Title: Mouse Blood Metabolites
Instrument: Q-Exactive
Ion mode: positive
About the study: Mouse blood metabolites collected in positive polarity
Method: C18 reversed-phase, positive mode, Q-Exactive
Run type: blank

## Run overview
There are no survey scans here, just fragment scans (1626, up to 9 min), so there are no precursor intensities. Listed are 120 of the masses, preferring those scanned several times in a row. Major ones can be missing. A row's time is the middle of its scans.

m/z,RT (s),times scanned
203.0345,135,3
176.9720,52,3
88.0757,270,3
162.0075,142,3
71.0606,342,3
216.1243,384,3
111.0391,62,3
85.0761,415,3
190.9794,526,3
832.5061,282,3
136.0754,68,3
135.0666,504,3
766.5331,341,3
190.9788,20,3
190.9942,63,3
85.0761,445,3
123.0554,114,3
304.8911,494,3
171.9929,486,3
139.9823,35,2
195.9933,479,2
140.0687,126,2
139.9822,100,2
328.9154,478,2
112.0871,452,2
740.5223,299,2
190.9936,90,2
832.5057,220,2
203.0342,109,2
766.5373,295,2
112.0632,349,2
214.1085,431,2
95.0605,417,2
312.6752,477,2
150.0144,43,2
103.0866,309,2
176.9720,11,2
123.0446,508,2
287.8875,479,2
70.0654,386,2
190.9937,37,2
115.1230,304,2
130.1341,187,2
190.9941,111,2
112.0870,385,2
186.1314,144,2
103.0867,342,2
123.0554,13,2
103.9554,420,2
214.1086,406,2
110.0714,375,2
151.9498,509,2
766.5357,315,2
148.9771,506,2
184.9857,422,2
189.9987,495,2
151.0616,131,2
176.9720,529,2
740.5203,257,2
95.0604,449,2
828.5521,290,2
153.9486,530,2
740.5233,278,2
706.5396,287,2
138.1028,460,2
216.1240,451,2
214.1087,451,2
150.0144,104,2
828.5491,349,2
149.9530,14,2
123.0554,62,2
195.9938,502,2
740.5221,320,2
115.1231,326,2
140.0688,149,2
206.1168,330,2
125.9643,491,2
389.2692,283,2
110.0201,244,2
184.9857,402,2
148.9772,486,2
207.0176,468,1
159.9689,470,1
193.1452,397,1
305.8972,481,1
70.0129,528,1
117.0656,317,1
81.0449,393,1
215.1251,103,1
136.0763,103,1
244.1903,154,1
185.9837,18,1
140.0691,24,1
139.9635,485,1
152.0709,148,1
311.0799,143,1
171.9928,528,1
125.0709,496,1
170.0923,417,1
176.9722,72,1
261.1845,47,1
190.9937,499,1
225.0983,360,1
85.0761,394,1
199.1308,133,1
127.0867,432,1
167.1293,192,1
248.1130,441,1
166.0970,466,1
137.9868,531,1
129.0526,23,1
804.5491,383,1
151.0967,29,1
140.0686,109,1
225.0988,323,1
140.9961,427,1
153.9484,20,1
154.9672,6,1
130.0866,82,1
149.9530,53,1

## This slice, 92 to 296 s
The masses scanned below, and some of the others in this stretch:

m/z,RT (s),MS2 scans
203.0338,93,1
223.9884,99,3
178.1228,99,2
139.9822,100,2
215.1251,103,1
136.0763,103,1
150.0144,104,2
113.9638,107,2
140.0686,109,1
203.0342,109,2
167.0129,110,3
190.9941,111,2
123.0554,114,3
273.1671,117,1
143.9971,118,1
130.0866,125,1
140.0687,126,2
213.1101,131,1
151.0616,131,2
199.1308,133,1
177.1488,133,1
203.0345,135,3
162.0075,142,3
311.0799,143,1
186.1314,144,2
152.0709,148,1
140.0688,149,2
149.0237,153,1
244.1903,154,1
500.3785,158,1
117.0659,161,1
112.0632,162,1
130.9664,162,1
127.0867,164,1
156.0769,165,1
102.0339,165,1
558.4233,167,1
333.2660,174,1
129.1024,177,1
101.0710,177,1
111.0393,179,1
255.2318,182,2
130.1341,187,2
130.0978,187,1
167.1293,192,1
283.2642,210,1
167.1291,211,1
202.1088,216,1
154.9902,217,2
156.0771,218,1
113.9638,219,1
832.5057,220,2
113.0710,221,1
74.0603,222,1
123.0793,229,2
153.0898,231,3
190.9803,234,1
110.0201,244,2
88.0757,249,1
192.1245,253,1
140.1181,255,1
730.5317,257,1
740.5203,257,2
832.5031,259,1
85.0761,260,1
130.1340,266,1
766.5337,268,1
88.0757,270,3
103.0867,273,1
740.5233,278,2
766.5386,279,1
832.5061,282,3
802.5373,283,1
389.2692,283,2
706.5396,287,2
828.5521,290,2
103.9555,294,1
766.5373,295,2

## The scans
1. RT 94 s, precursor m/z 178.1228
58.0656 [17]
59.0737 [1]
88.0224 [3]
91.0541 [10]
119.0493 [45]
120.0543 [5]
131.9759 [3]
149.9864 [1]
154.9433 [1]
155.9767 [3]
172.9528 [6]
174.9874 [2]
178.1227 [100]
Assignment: Ion formula C11H16NO+; adduct and structure open. This scan alone may not settle the call.
Assigned peaks:
- 178.1227: C11H16NO+ (precursor)
- 119.0493: C8H7O+ (C3H9N lost)
- 91.0541: C7H7+ (C4H9NO lost)
- 58.0656: C3H8N+
Structure candidates for C11H16NO [M]+, most likely first:
- 25% (2-formylphenyl)methyl-trimethylazanium, C[N+](C)(C)Cc1ccccc1C=O
- 20% (3-formylphenyl)methyl-trimethylazanium, C[N+](C)(C)Cc1cccc(C=O)c1
- 9% trimethyl(phenacyl)azanium, C[N+](C)(C)CC(=O)c1ccccc1
- 46% not listed

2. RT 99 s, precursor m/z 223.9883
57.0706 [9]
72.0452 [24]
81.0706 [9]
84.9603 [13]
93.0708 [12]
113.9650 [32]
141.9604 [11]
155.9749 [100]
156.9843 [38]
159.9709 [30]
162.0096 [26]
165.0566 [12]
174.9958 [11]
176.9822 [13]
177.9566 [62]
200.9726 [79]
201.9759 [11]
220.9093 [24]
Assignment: Reads as inorganic or metal-containing ion.

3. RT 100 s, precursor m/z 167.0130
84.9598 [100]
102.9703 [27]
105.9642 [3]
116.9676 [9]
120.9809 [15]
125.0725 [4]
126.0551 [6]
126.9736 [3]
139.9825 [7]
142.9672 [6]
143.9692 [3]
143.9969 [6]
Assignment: Reads as inorganic or metal-containing ion.

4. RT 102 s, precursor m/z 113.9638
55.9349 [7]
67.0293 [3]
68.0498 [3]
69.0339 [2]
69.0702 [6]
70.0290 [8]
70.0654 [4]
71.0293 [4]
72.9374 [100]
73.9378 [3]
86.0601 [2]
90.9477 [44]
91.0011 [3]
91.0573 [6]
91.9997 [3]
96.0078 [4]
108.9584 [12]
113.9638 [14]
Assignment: Probably not a sample metabolite as such: iron adduct ion, FeC2H4NO+.

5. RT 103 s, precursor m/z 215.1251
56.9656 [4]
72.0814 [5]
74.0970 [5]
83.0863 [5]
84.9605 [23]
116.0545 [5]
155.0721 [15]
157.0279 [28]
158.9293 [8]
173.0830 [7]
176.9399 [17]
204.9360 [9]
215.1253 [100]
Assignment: Tentative composition C9H20NaO4+. Another ion of the same compound would help confirm this.

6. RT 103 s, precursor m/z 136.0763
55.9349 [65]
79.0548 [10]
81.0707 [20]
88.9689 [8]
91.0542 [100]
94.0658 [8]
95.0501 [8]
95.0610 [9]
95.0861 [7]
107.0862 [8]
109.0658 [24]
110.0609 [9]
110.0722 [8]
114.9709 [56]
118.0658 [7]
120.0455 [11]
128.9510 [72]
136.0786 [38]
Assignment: Ion formula C8H10NO+; adduct and structure open.

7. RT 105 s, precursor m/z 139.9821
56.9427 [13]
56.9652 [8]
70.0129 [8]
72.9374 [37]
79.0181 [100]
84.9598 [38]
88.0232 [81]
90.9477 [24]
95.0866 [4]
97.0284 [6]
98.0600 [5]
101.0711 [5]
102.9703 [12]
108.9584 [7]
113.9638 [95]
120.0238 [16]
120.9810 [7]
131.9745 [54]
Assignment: Reads as inorganic or metal-containing ion. This scan alone may not settle the call.

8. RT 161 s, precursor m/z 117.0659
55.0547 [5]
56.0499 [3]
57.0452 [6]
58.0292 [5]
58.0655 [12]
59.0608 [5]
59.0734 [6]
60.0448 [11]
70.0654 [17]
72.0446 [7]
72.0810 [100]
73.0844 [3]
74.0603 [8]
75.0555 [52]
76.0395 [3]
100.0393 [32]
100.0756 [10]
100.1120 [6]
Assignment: Likely formula C4H8N2O2 ([M+H]+, ion C4H9N2O2+).

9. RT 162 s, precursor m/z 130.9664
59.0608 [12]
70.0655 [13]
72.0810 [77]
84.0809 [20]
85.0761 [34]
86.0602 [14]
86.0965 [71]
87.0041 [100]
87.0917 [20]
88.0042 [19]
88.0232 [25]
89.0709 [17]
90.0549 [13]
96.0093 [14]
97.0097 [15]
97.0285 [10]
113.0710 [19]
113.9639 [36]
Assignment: No confident formula. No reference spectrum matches.

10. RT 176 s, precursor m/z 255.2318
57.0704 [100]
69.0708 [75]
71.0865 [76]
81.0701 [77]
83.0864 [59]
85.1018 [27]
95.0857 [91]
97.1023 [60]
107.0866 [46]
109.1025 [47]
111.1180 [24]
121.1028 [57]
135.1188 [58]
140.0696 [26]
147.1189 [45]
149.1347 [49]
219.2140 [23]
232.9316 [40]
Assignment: Small ions: 95.0857 C7H11+, 85.1018 C6H13+, 81.0701 C6H9+, 57.0704 C4H9+. No confident formula. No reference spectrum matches.

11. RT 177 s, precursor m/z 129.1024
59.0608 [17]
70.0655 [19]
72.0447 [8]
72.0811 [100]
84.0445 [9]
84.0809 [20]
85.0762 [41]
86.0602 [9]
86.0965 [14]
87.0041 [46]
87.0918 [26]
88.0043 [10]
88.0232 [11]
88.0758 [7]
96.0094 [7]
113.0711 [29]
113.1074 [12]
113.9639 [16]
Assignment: Likely formula C6H12N2O ([M+H]+, ion C6H13N2O+).
Assigned peaks:
- 113.0711: C5H9N2O+ (CH4 lost)
- 88.0758: C4H10NO+ (C2H3N lost)
- 87.0918: C4H11N2+ (C2H2O lost)
- 86.0965: C5H12N+ (HNCO lost)
- 86.0602: C4H8NO+ (C2H5N lost)
- 85.0762: C4H9N2+ (C2H4O lost)
- 84.0809: C5H10N+ (CH3NO lost)
- 84.0445: C4H6NO+ (C2H7N lost)
- 72.0811: C4H10N+ (C2H3NO lost)
- 72.0447: C3H6NO+ (C3H7N lost)
- 70.0655: C4H8N+ (C2H5NO lost)
- 59.0608: C2H7N2+ (C4H6O lost)

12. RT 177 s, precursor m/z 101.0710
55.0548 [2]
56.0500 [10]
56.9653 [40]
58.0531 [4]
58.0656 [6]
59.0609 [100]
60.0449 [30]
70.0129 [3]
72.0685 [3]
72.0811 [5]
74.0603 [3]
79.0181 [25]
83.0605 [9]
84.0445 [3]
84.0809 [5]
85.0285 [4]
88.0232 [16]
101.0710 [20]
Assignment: Likely formula C4H8N2O ([M+H]+, ion C4H9N2O+).
Assigned peaks:
- 101.0710: C4H9N2O+ (precursor)
- 83.0605: C4H7N2+ (H2O lost)
- 60.0449: C2H6NO+ (C2H3N lost)
- 59.0609: C2H7N2+ (C2H2O lost)
- 58.0656: C3H8N+ (HNCO lost)
- 56.0500: C3H6N+ (CH3NO lost)
Structure candidates for C4H8N2O [M+H]+, most likely first:
- 9% N-(1-aminoethenyl)acetamide, C=C(N)NC(C)=O
- 7% N-(methyliminomethyl)acetamide, CN=CNC(C)=O
- 84% not listed

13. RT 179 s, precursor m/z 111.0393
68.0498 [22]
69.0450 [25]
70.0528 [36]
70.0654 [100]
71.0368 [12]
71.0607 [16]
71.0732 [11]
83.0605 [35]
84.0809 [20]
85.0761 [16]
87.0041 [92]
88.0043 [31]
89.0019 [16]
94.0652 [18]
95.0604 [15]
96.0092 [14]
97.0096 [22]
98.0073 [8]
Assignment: No confident formula. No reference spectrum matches.

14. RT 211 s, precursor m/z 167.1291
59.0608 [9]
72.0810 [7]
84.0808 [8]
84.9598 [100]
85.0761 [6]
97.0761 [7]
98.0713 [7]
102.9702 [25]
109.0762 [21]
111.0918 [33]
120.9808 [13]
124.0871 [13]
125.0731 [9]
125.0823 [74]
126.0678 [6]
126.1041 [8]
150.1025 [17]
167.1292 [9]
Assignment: Tentative composition C8H15N4+.
Assigned peaks:
- 167.1292: C8H15N4+ (precursor)
- 150.1025: C8H12N3+ (NH3 lost)
- 125.0823: C5H9N4+ (C3H6 lost)
- 124.0871: C6H10N3+ (C2H5N lost)
- 111.0918: C6H11N2+ (C2H4N2 lost)
- 109.0762: C6H9N2+ (C2H6N2 lost)
- 98.0713: C4H8N3+ (C4H7N lost)
- 97.0761: C5H9N2+ (C3H6N2 lost)
- 85.0761: C4H9N2+ (C4H6N2 lost)
- 84.0808: C5H10N+ (C3H5N3 lost)
- 72.0810: C4H10N+ (C4H5N3 lost)
- 59.0608: C2H7N2+

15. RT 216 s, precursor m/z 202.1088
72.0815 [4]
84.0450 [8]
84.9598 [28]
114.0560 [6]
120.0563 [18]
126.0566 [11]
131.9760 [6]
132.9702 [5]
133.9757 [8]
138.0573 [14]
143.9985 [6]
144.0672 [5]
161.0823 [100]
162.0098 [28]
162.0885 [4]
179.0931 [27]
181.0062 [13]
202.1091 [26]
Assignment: Ion formula C10H12N5+; adduct and structure open.

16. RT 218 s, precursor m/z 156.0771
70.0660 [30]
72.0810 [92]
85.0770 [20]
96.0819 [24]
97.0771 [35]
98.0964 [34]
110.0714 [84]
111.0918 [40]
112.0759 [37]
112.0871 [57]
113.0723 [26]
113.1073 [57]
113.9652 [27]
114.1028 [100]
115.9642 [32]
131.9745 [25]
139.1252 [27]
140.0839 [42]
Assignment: Mass differences fit HNCO to 113.0723, CO2 to 112.0871, CH2O2 to 110.0714. Small ions: 112.0871 C5H10N3+, 112.0759 C6H10NO+, 110.0714 C5H8N3+, 72.0810 C4H10N+. No confident formula. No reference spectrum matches.

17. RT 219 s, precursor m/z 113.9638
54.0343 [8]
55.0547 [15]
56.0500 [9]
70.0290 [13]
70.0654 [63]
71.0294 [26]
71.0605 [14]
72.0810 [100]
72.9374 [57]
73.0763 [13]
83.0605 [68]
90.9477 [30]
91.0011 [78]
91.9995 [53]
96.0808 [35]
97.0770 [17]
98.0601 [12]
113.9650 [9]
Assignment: No confident formula. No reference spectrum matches.

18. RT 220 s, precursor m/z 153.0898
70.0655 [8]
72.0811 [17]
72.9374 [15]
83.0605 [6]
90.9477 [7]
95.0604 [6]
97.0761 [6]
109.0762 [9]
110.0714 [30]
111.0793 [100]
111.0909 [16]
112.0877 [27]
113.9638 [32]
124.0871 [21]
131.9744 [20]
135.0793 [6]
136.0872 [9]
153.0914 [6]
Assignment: Mass differences fit C2H2O to 111.0793. Small ions: 136.0872 C7H10N3+, 124.0871 C6H10N3+, 110.0714 C5H8N3+, 109.0762 C6H9N2+, 97.0761 C5H9N2+, 95.0604 C5H7N2+, 83.0605 C4H7N2+, 72.0811 C4H10N+. No confident formula. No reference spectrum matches.

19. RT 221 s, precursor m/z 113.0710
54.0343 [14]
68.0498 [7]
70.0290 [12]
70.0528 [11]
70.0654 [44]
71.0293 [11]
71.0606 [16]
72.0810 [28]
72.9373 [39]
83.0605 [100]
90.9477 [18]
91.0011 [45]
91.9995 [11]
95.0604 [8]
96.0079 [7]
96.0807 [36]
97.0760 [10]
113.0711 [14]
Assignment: Likely formula C5H8N2O ([M+H]+, ion C5H9N2O+).

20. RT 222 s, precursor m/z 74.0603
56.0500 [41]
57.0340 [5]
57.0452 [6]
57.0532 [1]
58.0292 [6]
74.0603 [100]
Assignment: Likely formula C3H7NO ([M+H]+, ion C3H8NO+).
Assigned peaks:
- 74.0603: C3H8NO+ (precursor)
- 58.0292: C2H4NO+ (CH4 lost)
- 57.0340: C3H5O+ (NH3 lost)
- 56.0500: C3H6N+ (H2O lost)
Structure candidates for C3H7NO [M+H]+, most likely first:
- 42% Aminoacetone, CC(=O)CN
- 6% Acetone oxime, CC(C)=NO
- 3% N-Methylacetamide, CNC(C)=O
- 3% 3-Aminopropanal, NCCC=O
- 46% not listed

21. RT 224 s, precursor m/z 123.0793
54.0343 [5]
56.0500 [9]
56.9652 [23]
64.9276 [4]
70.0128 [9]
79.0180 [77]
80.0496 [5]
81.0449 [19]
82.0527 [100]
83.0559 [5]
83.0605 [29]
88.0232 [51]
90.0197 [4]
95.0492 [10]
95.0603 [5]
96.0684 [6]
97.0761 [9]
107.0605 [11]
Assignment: Tentative composition C8H11O+. Some main peaks are unassigned, so the spectrum may be mixed.

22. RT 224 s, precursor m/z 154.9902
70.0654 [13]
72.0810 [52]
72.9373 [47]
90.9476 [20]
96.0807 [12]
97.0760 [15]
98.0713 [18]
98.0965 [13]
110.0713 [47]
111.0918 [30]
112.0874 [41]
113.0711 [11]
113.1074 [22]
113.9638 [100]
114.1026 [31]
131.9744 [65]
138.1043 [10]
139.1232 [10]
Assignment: Probably not a sample metabolite as such: iron adduct ion, FeC4H7N2O+.

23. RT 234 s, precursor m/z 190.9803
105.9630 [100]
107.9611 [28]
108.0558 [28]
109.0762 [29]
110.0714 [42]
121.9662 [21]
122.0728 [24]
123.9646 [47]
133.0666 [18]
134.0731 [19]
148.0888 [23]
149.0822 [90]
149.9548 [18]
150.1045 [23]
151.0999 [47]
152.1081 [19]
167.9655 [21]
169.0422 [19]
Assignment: Reads as inorganic or metal-containing ion. This scan alone may not settle the call.

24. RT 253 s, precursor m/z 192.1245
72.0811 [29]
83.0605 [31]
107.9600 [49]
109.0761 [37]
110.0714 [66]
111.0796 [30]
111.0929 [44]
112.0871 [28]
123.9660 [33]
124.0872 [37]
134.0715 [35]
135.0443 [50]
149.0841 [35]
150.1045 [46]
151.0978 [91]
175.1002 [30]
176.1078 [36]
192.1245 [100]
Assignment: Tentative composition C9H14N5+.

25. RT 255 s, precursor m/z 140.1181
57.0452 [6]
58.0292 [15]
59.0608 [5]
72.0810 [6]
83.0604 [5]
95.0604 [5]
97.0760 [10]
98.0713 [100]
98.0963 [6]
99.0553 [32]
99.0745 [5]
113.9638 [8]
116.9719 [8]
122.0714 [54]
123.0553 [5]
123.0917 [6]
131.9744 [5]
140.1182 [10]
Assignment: Likely formula C7H13N3 ([M+H]+, ion C7H14N3+).
Assigned peaks:
- 140.1182: C7H14N3+ (precursor)
- 123.0917: C7H11N2+ (NH3 lost)
- 98.0963: C6H12N+ (CH2N2 lost)
- 98.0713: C4H8N3+ (C3H6 lost)
- 97.0760: C5H9N2+ (C2H5N lost)
- 95.0604: C5H7N2+ (C2H7N lost)
- 83.0604: C4H7N2+ (C3H7N lost)
- 72.0810: C4H10N+ (C3H4N2 lost)
- 59.0608: C2H7N2+ (C5H7N lost)
- 57.0452: C2H5N2+ (C5H9N lost)

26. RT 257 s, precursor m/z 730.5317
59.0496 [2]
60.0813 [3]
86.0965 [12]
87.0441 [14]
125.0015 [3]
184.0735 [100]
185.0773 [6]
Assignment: Small ions: 87.0441 C4H7O2+, 86.0965 C5H12N+. No confident formula. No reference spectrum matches.

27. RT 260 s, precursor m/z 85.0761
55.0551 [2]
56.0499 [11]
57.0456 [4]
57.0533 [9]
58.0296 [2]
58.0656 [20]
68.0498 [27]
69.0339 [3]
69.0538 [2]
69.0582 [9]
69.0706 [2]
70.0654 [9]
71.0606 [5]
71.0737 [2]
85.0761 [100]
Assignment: Likely formula C4H8N2 ([M+H]+, ion C4H9N2+).
Assigned peaks:
- 85.0761: C4H9N2+ (precursor)
- 71.0606: C3H7N2+ (CH2 lost)
- 68.0498: C4H6N+ (NH3 lost)
- 58.0656: C3H8N+ (HCN lost)
- 57.0456: C2H5N2+ (C2H4 lost)
- 56.0499: C3H6N+ (CH3N lost)

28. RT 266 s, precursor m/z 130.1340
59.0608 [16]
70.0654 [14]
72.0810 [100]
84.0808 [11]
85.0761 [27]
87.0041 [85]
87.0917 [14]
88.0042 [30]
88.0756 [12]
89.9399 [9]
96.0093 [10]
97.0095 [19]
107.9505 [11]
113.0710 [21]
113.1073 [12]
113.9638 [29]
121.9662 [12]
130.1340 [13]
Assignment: Likely formula C6H15N3 ([M+H]+, ion C6H16N3+). Some main peaks are unassigned, so the spectrum may be mixed.

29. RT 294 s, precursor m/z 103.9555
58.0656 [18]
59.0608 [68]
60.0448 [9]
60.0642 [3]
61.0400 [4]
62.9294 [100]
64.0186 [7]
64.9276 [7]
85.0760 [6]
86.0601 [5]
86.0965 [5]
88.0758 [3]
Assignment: No confident formula. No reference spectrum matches.

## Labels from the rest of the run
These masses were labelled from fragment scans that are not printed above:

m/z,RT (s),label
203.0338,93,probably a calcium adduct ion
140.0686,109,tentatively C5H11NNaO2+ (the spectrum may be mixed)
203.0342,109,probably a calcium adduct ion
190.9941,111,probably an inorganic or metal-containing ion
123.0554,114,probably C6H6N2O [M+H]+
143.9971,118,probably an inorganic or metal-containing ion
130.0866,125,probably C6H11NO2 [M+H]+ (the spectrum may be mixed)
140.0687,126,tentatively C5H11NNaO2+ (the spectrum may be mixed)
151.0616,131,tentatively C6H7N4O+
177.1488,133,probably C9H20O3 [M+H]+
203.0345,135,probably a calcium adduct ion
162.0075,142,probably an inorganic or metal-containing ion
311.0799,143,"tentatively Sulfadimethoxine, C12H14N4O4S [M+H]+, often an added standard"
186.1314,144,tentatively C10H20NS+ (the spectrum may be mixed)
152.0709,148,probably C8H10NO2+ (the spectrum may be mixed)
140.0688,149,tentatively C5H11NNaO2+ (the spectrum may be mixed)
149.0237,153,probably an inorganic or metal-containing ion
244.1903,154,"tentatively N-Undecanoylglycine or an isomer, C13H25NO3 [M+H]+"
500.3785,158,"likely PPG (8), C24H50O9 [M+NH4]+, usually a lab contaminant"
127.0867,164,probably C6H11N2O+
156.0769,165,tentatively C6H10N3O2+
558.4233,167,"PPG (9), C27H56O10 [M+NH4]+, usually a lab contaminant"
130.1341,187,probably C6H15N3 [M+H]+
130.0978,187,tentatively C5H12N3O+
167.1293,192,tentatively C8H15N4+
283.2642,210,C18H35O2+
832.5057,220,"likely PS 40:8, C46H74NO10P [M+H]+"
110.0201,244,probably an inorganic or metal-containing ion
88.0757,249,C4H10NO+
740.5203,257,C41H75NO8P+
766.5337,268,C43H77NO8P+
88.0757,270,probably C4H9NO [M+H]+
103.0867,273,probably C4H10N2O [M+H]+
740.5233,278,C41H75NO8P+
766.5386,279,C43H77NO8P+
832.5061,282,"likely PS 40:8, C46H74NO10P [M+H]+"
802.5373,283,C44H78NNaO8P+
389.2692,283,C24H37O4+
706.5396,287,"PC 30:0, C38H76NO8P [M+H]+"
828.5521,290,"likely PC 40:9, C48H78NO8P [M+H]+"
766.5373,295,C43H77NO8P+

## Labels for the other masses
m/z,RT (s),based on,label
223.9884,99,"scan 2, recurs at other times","probably an inorganic or metal-containing ion (perhaps background, or a peak's tail)"
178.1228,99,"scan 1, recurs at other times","probably C11H16NO+ (perhaps background, or a peak's tail)"
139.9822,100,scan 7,probably an inorganic or metal-containing ion
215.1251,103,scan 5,tentatively C9H20NaO4+
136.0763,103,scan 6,probably C8H10NO+
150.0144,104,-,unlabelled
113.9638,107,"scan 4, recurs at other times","probably an iron adduct ion (perhaps background, or a peak's tail)"
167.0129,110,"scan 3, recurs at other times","probably an inorganic or metal-containing ion (perhaps background, or a peak's tail)"
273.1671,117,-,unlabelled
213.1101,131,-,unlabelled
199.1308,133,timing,probably [M+Na]+ of the molecule that gives 177.1488 (C9H20O3)
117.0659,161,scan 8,probably C4H8N2O2 [M+H]+
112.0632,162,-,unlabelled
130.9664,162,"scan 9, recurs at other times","unlabelled (perhaps background, or a peak's tail)"
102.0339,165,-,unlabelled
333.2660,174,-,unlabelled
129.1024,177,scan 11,probably C6H12N2O [M+H]+
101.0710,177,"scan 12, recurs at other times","probably C4H8N2O [M+H]+ (perhaps background, or a peak's tail)"
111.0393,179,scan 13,unlabelled
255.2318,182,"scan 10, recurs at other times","unlabelled (perhaps background, or a peak's tail)"
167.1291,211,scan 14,tentatively C8H15N4+
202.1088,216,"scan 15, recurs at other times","probably C10H12N5+ (perhaps background, or a peak's tail)"
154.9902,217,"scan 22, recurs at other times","probably an iron adduct ion (perhaps background, or a peak's tail)"
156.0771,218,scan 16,unlabelled
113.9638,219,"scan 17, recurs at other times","unlabelled (perhaps background, or a peak's tail)"
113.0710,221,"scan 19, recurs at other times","probably C5H8N2O [M+H]+ (perhaps background, or a peak's tail)"
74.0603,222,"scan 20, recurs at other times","probably C3H7NO [M+H]+ (perhaps background, or a peak's tail)"
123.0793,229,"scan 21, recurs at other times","tentatively C8H11O+ (the spectrum may be mixed) (perhaps background, or a peak's tail)"
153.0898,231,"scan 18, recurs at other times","unlabelled (perhaps background, or a peak's tail)"
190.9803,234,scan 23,probably an inorganic or metal-containing ion
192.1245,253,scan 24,tentatively C9H14N5+
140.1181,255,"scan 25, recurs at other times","probably C7H13N3 [M+H]+ (perhaps background, or a peak's tail)"
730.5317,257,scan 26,unlabelled
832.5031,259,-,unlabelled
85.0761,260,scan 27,probably C4H8N2 [M+H]+
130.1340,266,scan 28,probably C6H15N3 [M+H]+ (the spectrum may be mixed)
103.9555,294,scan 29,unlabelled

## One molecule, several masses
- At 133 s, 2 masses probably come from one molecule, C9H20O3: 177.1488 [M+H]+ and 199.1308 [M+Na]+.